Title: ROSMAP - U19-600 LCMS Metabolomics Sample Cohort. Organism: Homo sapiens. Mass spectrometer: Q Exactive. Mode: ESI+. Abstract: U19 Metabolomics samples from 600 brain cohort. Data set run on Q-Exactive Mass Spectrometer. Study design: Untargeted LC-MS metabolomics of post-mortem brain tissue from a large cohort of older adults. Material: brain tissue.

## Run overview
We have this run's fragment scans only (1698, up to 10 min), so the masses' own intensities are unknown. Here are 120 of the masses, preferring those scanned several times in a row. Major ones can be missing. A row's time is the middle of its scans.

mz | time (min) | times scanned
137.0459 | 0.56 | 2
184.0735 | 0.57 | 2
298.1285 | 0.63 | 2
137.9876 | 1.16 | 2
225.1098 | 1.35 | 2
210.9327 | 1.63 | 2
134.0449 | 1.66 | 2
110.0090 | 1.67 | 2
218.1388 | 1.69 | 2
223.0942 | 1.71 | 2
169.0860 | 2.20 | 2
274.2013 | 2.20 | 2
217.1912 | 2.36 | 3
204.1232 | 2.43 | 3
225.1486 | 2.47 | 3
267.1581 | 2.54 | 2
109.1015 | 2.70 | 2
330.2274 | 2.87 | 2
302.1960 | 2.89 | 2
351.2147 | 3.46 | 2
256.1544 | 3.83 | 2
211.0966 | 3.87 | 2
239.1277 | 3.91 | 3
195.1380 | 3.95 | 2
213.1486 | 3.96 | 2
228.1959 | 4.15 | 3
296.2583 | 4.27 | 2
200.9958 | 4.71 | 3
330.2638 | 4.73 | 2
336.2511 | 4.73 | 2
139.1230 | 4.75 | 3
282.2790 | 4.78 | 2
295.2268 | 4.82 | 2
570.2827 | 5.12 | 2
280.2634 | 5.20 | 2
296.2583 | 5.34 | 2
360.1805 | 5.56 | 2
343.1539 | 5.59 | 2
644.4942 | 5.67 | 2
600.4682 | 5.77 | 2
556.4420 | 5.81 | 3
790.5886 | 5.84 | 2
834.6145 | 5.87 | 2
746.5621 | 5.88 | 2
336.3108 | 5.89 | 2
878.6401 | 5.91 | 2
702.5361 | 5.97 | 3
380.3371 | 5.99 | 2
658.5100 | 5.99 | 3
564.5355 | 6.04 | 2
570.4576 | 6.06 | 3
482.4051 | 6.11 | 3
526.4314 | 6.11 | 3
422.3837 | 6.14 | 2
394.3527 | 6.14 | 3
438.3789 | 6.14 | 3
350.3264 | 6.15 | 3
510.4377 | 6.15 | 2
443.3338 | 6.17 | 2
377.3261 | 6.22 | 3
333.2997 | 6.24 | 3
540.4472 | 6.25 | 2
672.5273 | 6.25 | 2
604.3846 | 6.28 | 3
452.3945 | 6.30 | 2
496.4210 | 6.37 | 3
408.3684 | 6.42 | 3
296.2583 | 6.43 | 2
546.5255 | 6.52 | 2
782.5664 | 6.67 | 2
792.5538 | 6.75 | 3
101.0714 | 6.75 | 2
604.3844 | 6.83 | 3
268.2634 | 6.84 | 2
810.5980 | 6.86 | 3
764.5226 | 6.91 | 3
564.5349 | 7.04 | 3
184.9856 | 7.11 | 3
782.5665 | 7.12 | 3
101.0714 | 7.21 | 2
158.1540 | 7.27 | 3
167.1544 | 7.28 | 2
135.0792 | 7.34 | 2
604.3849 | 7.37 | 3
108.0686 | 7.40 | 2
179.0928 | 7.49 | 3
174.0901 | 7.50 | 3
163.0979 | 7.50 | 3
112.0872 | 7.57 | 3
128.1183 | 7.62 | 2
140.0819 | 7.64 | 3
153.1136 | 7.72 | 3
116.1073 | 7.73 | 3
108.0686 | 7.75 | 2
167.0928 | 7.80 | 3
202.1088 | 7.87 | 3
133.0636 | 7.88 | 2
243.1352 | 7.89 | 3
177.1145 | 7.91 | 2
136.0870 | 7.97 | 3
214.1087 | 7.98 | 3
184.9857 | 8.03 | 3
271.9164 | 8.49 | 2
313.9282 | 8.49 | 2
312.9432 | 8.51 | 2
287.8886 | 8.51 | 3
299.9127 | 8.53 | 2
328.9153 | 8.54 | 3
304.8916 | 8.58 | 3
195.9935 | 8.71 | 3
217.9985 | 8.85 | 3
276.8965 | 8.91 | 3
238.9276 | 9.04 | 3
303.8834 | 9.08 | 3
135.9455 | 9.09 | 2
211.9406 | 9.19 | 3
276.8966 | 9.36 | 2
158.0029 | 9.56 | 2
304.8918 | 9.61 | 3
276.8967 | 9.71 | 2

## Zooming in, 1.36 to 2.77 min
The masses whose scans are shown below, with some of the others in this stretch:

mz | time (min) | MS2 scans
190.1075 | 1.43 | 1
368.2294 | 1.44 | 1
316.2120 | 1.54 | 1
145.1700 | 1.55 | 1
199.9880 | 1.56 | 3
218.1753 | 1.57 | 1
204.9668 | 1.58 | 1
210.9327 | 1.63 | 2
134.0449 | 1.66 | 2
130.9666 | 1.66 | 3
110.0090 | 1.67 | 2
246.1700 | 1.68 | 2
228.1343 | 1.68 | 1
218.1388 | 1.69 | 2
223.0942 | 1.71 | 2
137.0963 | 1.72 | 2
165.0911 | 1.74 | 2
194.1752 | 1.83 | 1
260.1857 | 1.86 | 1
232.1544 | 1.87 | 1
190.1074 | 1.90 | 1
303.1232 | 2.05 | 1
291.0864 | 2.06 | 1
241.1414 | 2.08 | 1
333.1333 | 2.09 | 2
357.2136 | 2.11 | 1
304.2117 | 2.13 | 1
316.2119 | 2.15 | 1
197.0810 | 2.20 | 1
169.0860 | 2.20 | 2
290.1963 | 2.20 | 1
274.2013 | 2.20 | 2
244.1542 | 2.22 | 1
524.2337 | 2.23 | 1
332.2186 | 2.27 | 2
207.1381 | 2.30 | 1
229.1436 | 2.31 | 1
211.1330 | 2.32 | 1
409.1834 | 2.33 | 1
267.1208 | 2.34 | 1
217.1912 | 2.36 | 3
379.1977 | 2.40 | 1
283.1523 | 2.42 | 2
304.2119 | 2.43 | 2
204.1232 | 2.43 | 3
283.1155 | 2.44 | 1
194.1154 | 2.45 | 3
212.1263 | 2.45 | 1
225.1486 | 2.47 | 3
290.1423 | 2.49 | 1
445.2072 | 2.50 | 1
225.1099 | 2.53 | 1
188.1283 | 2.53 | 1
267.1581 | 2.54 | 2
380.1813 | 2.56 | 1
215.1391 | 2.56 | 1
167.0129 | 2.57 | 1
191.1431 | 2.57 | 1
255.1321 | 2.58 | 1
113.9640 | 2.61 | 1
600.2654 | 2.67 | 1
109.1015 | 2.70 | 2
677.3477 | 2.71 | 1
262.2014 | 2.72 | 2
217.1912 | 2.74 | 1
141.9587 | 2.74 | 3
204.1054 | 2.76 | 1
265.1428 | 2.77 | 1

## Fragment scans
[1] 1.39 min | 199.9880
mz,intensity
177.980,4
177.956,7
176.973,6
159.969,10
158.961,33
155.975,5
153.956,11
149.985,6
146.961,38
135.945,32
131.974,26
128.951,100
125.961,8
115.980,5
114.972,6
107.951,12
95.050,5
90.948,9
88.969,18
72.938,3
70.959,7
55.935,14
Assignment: Likely inorganic or metal-containing ion. Confidence 0.80.

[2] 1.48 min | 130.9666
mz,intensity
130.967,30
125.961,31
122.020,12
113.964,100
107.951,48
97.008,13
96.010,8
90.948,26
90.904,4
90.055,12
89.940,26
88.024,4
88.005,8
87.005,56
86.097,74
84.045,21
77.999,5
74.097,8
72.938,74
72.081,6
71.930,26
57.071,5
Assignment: Reads as iron adduct ion (FeC2H5NO2+). Confidence 0.97.

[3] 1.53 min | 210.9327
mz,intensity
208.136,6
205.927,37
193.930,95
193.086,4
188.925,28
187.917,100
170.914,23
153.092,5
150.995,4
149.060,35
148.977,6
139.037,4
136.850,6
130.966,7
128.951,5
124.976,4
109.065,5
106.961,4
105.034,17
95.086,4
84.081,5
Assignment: Likely inorganic or metal-containing ion. Confidence 0.80.

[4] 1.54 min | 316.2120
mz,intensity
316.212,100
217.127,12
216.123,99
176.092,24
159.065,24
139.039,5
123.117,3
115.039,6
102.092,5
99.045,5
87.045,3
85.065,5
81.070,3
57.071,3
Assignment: [M+H]+ of C16H29NO5; best candidate, uncertain: COC(=O)CCC(=O)OCCN1C(C)(C)CC(O)CC1(C)C. Confidence 0.65.
Structure candidates for C16H29NO5 [M+H]+, most likely first: 65% COC(=O)CCC(=O)OCCN1C(C)(C)CC(O)CC1(C)C; 6% C=C(CC(=O)OC)OOCCN1C(C)(C)CC(O)CC1(C)C; 3% COC(=O)CCC(=O)OCCN1C(C)(C)CCC(O)C1(C)C; 26% none of these
Fragment ions: 316.212 C16H30NO5+ (precursor); 216.123 C10H18NO4+; 176.092 C7H14NO4+; 159.065 C7H11O4+; 139.039 C7H7O3+; 115.039 C5H7O3+; 102.092 C5H12NO+; 99.045 C5H7O2+; 85.065 C5H9O+

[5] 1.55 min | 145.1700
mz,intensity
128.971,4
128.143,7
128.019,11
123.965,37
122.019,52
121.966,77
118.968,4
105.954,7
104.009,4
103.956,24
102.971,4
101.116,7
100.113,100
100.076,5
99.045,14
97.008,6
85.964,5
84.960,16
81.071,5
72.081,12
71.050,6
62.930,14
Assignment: C8H21N2+; most likely C8H20N2 as [M+H]+. No structure assigned. Much of the strong signal is not assigned to this ion.

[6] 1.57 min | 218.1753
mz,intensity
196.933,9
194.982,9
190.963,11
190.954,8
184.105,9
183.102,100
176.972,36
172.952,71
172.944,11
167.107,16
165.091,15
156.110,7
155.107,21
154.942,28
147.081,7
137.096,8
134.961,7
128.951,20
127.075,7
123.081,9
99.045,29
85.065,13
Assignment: C11H24NO3+; most likely C11H20O3 as [M+NH4]+. No structure assigned. Much of the strong signal is not assigned to this ion.

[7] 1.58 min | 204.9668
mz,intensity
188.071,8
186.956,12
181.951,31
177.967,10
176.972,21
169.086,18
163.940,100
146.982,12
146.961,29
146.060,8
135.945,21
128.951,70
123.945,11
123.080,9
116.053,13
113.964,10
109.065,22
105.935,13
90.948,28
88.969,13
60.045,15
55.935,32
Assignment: Likely inorganic or metal-containing ion. Confidence 0.80.

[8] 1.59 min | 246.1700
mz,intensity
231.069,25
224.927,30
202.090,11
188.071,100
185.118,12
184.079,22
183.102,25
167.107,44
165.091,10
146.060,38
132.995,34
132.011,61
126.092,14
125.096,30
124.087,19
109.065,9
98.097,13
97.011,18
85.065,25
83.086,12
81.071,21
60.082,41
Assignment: Tentative composition C12H24NO4+. Much of the strong signal is not assigned to this ion.

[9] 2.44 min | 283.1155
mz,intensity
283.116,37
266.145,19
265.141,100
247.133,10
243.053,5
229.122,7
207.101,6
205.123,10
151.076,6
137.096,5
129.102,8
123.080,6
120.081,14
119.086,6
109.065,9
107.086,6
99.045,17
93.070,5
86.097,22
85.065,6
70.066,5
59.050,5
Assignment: Low-mass fragments fit 137.096 C9H13O+, 129.102 C6H13N2O+, 123.080 C8H11O+, 120.081 C8H10N+, 119.086 C9H11+, 109.065 C7H9O+, 107.086 C8H11+, 99.045 C5H7O2+, 93.070 C7H9+, 86.097 C5H12N+, 85.065 C5H9O+. No confident formula. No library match.

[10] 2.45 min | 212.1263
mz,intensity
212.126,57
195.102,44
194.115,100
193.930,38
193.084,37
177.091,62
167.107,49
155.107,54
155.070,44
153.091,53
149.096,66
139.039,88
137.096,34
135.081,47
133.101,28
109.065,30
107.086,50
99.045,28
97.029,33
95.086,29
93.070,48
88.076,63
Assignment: Precursor loses H2O to 194.115. Low-mass fragments fit 155.107 C9H15O2+, 155.070 C8H11O3+, 149.096 C10H13O+, 139.039 C7H7O3+, 137.096 C9H13O+, 135.081 C9H11O+, 133.101 C10H13+, 88.076 C4H10NO+. No confident formula. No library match.

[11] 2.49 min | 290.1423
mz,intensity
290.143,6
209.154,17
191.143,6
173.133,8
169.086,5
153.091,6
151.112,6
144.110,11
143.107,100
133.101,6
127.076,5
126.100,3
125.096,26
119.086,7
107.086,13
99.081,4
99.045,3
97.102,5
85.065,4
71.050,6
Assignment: Candidate ion formulas, none certain: C13H24NO4S+, score 0.69. The first would be C13H23NO4S as [M+H]+. If C13H24NO4S+: assigned ions: 209.154 C13H21O2+, 191.143 C13H19O+, 169.086 C9H13O3+, 153.091 C9H13O2+, 151.112 C10H15O+, 143.107 C8H15O2+, 133.101 C10H13+, 127.076 C7H11O2+, 125.096 C8H13O+, 119.086 C9H11+, 107.086 C8H11+, 99.081 C6H11O+, 97.102 C7H13+, 85.065 C5H9O+, 71.050 C4H7O+. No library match.

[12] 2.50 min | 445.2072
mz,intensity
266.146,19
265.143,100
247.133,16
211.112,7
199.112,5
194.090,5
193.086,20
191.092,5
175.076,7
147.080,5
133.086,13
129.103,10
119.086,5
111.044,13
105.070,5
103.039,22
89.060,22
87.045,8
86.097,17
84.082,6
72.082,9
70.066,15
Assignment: Precursor loses C6H12O6 to 265.143. Low-mass fragments fit 147.080 C10H11O+, 133.086 C6H13O3+, 129.103 C6H13N2O+, 119.086 C9H11+, 111.044 C6H7O2+, 103.039 C4H7O3+, 89.060 C4H9O2+, 86.097 C5H12N+. No confident formula. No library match.

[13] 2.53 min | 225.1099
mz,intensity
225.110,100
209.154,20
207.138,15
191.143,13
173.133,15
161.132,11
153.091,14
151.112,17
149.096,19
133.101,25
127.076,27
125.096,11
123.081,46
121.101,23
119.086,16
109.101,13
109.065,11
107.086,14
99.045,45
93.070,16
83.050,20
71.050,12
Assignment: Low-mass fragments fit 127.076 C7H11O2+, 125.096 C8H13O+, 109.101 C8H13+, 99.045 C5H7O2+, 83.050 C5H7O+. No confident formula. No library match.

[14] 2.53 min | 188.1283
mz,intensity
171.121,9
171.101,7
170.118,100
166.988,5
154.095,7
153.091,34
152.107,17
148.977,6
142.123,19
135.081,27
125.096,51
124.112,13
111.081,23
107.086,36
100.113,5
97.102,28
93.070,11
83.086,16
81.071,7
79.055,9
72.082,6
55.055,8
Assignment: [M+H]+ of C9H17NO3; best candidate, uncertain: 9-amino-9-oxononanoic acid, NC(=O)CCCCCCCC(=O)O. Confidence 0.51. Class: Fatty Acyls.
Structure candidates for C9H17NO3 [M+H]+, most likely first: 51% 9-amino-9-oxononanoic acid, NC(=O)CCCCCCCC(=O)O; 7% 8-amino-7-oxononanoic acid, CC(N)C(=O)CCCCCC(=O)O; 5% 8-amino-2-methyl-8-oxooctanoic acid, CC(CCCCCC(N)=O)C(=O)O; 37% none of these
Fragment ions: 171.101 C9H15O3+ (loss of NH3); 170.118 C9H16NO2+ (loss of H2O); 153.091 C9H13O2+ (loss of H2O + NH3); 152.107 C9H14NO+ (loss of 2 H2O); 142.123 C8H16NO+ (loss of CH2O2); 135.081 C9H11O+ (loss of 2 H2O + NH3); 125.096 C8H13O+ (loss of CH5NO2); 124.112 C8H14N+ (loss of CH2O2 + H2O); 111.081 C7H11O+ (loss of C2H7NO2); 107.086 C8H11+; 100.113 C6H14N+ (loss of C3H4O3); 97.102 C7H13+ (loss of C2H5NO3); 93.070 C7H9+; 83.086 C6H11+; 81.071 C6H9+; 79.055 C6H7+; 72.082 C4H10N+; 55.055 C4H7+

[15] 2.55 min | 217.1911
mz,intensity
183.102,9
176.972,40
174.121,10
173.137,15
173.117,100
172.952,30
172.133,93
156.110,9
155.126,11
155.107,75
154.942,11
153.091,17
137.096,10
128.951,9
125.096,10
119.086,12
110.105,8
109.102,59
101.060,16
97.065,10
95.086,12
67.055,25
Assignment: Tentative composition C11H25N2O2+. This ion alone may not settle the call. Much of the strong signal is not assigned to this ion.

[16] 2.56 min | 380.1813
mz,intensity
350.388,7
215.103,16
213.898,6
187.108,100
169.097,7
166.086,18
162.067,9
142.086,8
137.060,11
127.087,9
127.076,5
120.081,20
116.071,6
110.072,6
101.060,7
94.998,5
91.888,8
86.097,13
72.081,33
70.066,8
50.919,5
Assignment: [M+H]+ of C18H25N3O6; a weak lead is Asp-Val-Phe, CC(C)C(NC(=O)C(N)CC(=O)O)C(=O)NC(Cc1ccccc1)C(=O)O or something close to it. Confidence 0.65.
Fragment ions: 215.103 C9H15N2O4+; 187.108 C8H15N2O3+; 169.097 C8H13N2O2+; 166.086 C9H12NO2+; 162.067 C8H8N3O+; 142.086 C7H12NO2+; 137.060 C8H9O2+; 127.087 C6H11N2O+; 127.076 C7H11O2+; 120.081 C8H10N+; 116.071 C5H10NO2+; 110.072 C5H8N3+; 101.060 C5H9O2+; 86.097 C5H12N+; 72.081 C4H10N+; 70.066 C4H8N+

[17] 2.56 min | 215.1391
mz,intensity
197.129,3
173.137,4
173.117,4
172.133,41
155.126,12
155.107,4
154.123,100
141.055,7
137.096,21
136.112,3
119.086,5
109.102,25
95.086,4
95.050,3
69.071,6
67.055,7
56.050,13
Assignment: Likely Dethiobiotin, CC1NC(=O)NC1CCCCCC(=O)O (C10H18N2O3, [M+H]+). Confidence 0.78.
Structure candidates for C10H18N2O3 [M+H]+, most likely first: 78% Dethiobiotin, CC1NC(=O)NC1CCCCCC(=O)O; 22% none of these
Fragment ions: 173.117 C9H17O3+ (loss of CH2N2); 172.133 C9H18NO2+ (loss of HNCO); 155.107 C9H15O2+ (loss of CH4N2O); 154.123 C9H16NO+ (loss of CH3NO2); 141.055 C7H9O3+ (loss of C3H10N2); 137.096 C9H13O+ (loss of CH6N2O2); 119.086 C9H11+; 109.102 C8H13+; 95.086 C7H11+; 69.071 C5H9+; 67.055 C5H7+; 56.050 C3H6N+

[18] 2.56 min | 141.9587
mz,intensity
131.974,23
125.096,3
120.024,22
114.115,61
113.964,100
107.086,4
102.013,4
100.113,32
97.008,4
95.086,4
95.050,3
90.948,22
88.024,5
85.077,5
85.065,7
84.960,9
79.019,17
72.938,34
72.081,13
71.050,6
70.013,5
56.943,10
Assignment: Likely inorganic or metal-containing ion. Confidence 0.80.

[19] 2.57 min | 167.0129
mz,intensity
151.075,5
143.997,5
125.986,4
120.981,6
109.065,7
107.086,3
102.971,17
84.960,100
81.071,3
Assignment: Likely inorganic or metal-containing ion. Confidence 0.80.

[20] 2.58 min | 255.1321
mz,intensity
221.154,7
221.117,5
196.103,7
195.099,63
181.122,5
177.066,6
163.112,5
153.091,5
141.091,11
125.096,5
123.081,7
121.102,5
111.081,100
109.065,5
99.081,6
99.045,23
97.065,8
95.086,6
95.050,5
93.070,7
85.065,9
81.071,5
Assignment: Low-mass fragments fit 141.091 C8H13O2+, 125.096 C8H13O+, 111.081 C7H11O+, 99.081 C6H11O+, 99.045 C5H7O2+, 97.065 C6H9O+, 95.086 C7H11+, 85.065 C5H9O+. No confident formula. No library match.

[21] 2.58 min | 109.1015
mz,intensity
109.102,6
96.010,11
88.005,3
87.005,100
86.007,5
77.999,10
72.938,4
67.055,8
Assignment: Composition C8H13+; not identified further. This scan alone may not settle the call. Much of the strong signal is not assigned to this ion.

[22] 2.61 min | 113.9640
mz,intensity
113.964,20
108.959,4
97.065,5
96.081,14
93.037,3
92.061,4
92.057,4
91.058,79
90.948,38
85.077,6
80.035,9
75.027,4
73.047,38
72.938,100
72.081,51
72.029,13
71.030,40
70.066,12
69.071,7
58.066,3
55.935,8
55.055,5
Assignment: Reads as iron adduct ion (FeC2H4NO+). This scan alone may not settle the call. Confidence 0.95.

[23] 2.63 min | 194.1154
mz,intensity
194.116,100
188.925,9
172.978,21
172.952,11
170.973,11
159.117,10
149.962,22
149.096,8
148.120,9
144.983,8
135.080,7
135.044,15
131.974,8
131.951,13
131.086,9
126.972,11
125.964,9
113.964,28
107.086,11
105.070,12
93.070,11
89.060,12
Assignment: Likely inorganic or metal-containing ion. This scan alone may not settle the call. Confidence 0.78.

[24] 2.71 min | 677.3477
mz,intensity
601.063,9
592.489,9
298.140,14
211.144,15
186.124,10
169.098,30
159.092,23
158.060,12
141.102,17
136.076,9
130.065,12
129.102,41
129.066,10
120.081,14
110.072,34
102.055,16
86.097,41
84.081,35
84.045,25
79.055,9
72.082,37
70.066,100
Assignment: Low-mass fragments fit 169.098 C8H13N2O2+, 159.092 C10H11N2+, 136.076 C8H10NO+, 130.065 C9H8N+, 129.102 C6H13N2O+, 129.066 C5H9N2O2+, 120.081 C8H10N+, 110.072 C5H8N3+, 102.055 C4H8NO2+, 86.097 C5H12N+, 84.081 C5H10N+, 79.055 C6H7+. No confident formula. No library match.

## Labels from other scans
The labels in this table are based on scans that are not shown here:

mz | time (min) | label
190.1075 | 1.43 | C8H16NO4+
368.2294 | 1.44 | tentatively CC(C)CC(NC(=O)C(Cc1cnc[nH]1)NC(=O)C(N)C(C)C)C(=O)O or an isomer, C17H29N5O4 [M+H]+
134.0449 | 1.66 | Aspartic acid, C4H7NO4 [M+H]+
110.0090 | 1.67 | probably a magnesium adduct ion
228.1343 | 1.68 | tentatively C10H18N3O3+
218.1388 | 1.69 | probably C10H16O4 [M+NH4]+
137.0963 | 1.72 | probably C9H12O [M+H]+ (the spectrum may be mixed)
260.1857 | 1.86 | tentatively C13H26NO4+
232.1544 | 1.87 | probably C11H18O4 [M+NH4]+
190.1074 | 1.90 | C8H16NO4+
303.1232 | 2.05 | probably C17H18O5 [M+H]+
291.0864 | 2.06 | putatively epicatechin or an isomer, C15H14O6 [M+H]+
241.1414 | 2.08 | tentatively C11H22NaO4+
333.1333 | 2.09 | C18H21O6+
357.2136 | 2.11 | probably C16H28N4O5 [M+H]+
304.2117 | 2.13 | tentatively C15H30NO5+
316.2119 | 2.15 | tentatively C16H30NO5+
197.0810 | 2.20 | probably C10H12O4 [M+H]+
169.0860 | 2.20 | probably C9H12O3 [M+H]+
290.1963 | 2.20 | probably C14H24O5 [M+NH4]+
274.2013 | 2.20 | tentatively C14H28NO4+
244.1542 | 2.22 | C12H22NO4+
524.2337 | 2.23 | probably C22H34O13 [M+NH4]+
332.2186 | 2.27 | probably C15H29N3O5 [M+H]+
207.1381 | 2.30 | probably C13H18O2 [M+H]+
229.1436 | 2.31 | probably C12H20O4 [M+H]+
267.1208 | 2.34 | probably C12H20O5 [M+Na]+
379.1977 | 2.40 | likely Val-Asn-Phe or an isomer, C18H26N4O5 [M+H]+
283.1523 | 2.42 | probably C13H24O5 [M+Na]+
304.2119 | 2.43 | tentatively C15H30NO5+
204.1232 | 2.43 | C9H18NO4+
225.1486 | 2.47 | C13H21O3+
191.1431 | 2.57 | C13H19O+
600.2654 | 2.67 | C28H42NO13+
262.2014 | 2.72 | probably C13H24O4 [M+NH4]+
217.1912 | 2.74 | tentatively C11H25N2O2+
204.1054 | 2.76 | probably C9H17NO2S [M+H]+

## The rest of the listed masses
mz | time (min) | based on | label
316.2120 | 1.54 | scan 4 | tentatively COC(=O)CCC(=O)OCCN1C(C)(C)CC(O)CC1(C)C, C16H29NO5 [M+H]+, usually a lab contaminant
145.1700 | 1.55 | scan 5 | probably C8H20N2 [M+H]+ (the spectrum may be mixed)
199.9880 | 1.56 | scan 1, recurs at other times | probably an inorganic or metal-containing ion (perhaps background, or a peak's tail)
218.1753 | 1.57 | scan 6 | probably C11H20O3 [M+NH4]+ (the spectrum may be mixed)
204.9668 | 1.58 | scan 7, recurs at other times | probably an inorganic or metal-containing ion (perhaps background, or a peak's tail)
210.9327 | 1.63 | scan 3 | probably an inorganic or metal-containing ion
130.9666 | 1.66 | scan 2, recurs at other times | probably an iron adduct ion (perhaps background, or a peak's tail)
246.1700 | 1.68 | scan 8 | tentatively C12H24NO4+ (the spectrum may be mixed)
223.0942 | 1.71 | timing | probably [M+Na]+ of the molecule that gives 218.1388 (C10H16O4)
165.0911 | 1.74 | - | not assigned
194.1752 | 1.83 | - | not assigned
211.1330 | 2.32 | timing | probably [M+H-H2O]+ of the molecule that gives 229.1436 (C12H20O4)
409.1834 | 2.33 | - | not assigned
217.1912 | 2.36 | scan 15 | tentatively C11H25N2O2+ (the spectrum may be mixed)
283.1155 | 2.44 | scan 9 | not assigned
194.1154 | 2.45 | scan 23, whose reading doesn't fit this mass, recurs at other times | not assigned (perhaps background, or a peak's tail)
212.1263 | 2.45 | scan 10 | not assigned
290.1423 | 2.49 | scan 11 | not assigned
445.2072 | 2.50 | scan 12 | not assigned
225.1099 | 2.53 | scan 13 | not assigned
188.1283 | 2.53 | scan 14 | tentatively 9-amino-9-oxononanoic acid, C9H17NO3 [M+H]+
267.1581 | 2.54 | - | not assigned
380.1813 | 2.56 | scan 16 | tentatively Asp-Val-Phe or an isomer, C18H25N3O6 [M+H]+
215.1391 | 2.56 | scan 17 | likely Dethiobiotin, C10H18N2O3 [M+H]+
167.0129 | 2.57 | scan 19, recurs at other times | probably an inorganic or metal-containing ion (perhaps background, or a peak's tail)
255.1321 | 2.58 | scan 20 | not assigned
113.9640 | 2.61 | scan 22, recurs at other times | probably an iron adduct ion (perhaps background, or a peak's tail)
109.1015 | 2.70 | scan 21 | probably C8H13+ (the spectrum may be mixed)
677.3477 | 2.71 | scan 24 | not assigned
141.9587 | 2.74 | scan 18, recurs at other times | probably an inorganic or metal-containing ion (perhaps background, or a peak's tail)
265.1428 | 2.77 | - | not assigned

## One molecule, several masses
- At 1.69 min, 2 masses probably come from one molecule, C10H16O4: 218.1388 [M+NH4]+ and 223.0942 [M+Na]+.
- At 2.31 min, 2 masses probably come from one molecule, C12H20O4: 229.1436 [M+H]+ and 211.1330 [M+H-H2O]+.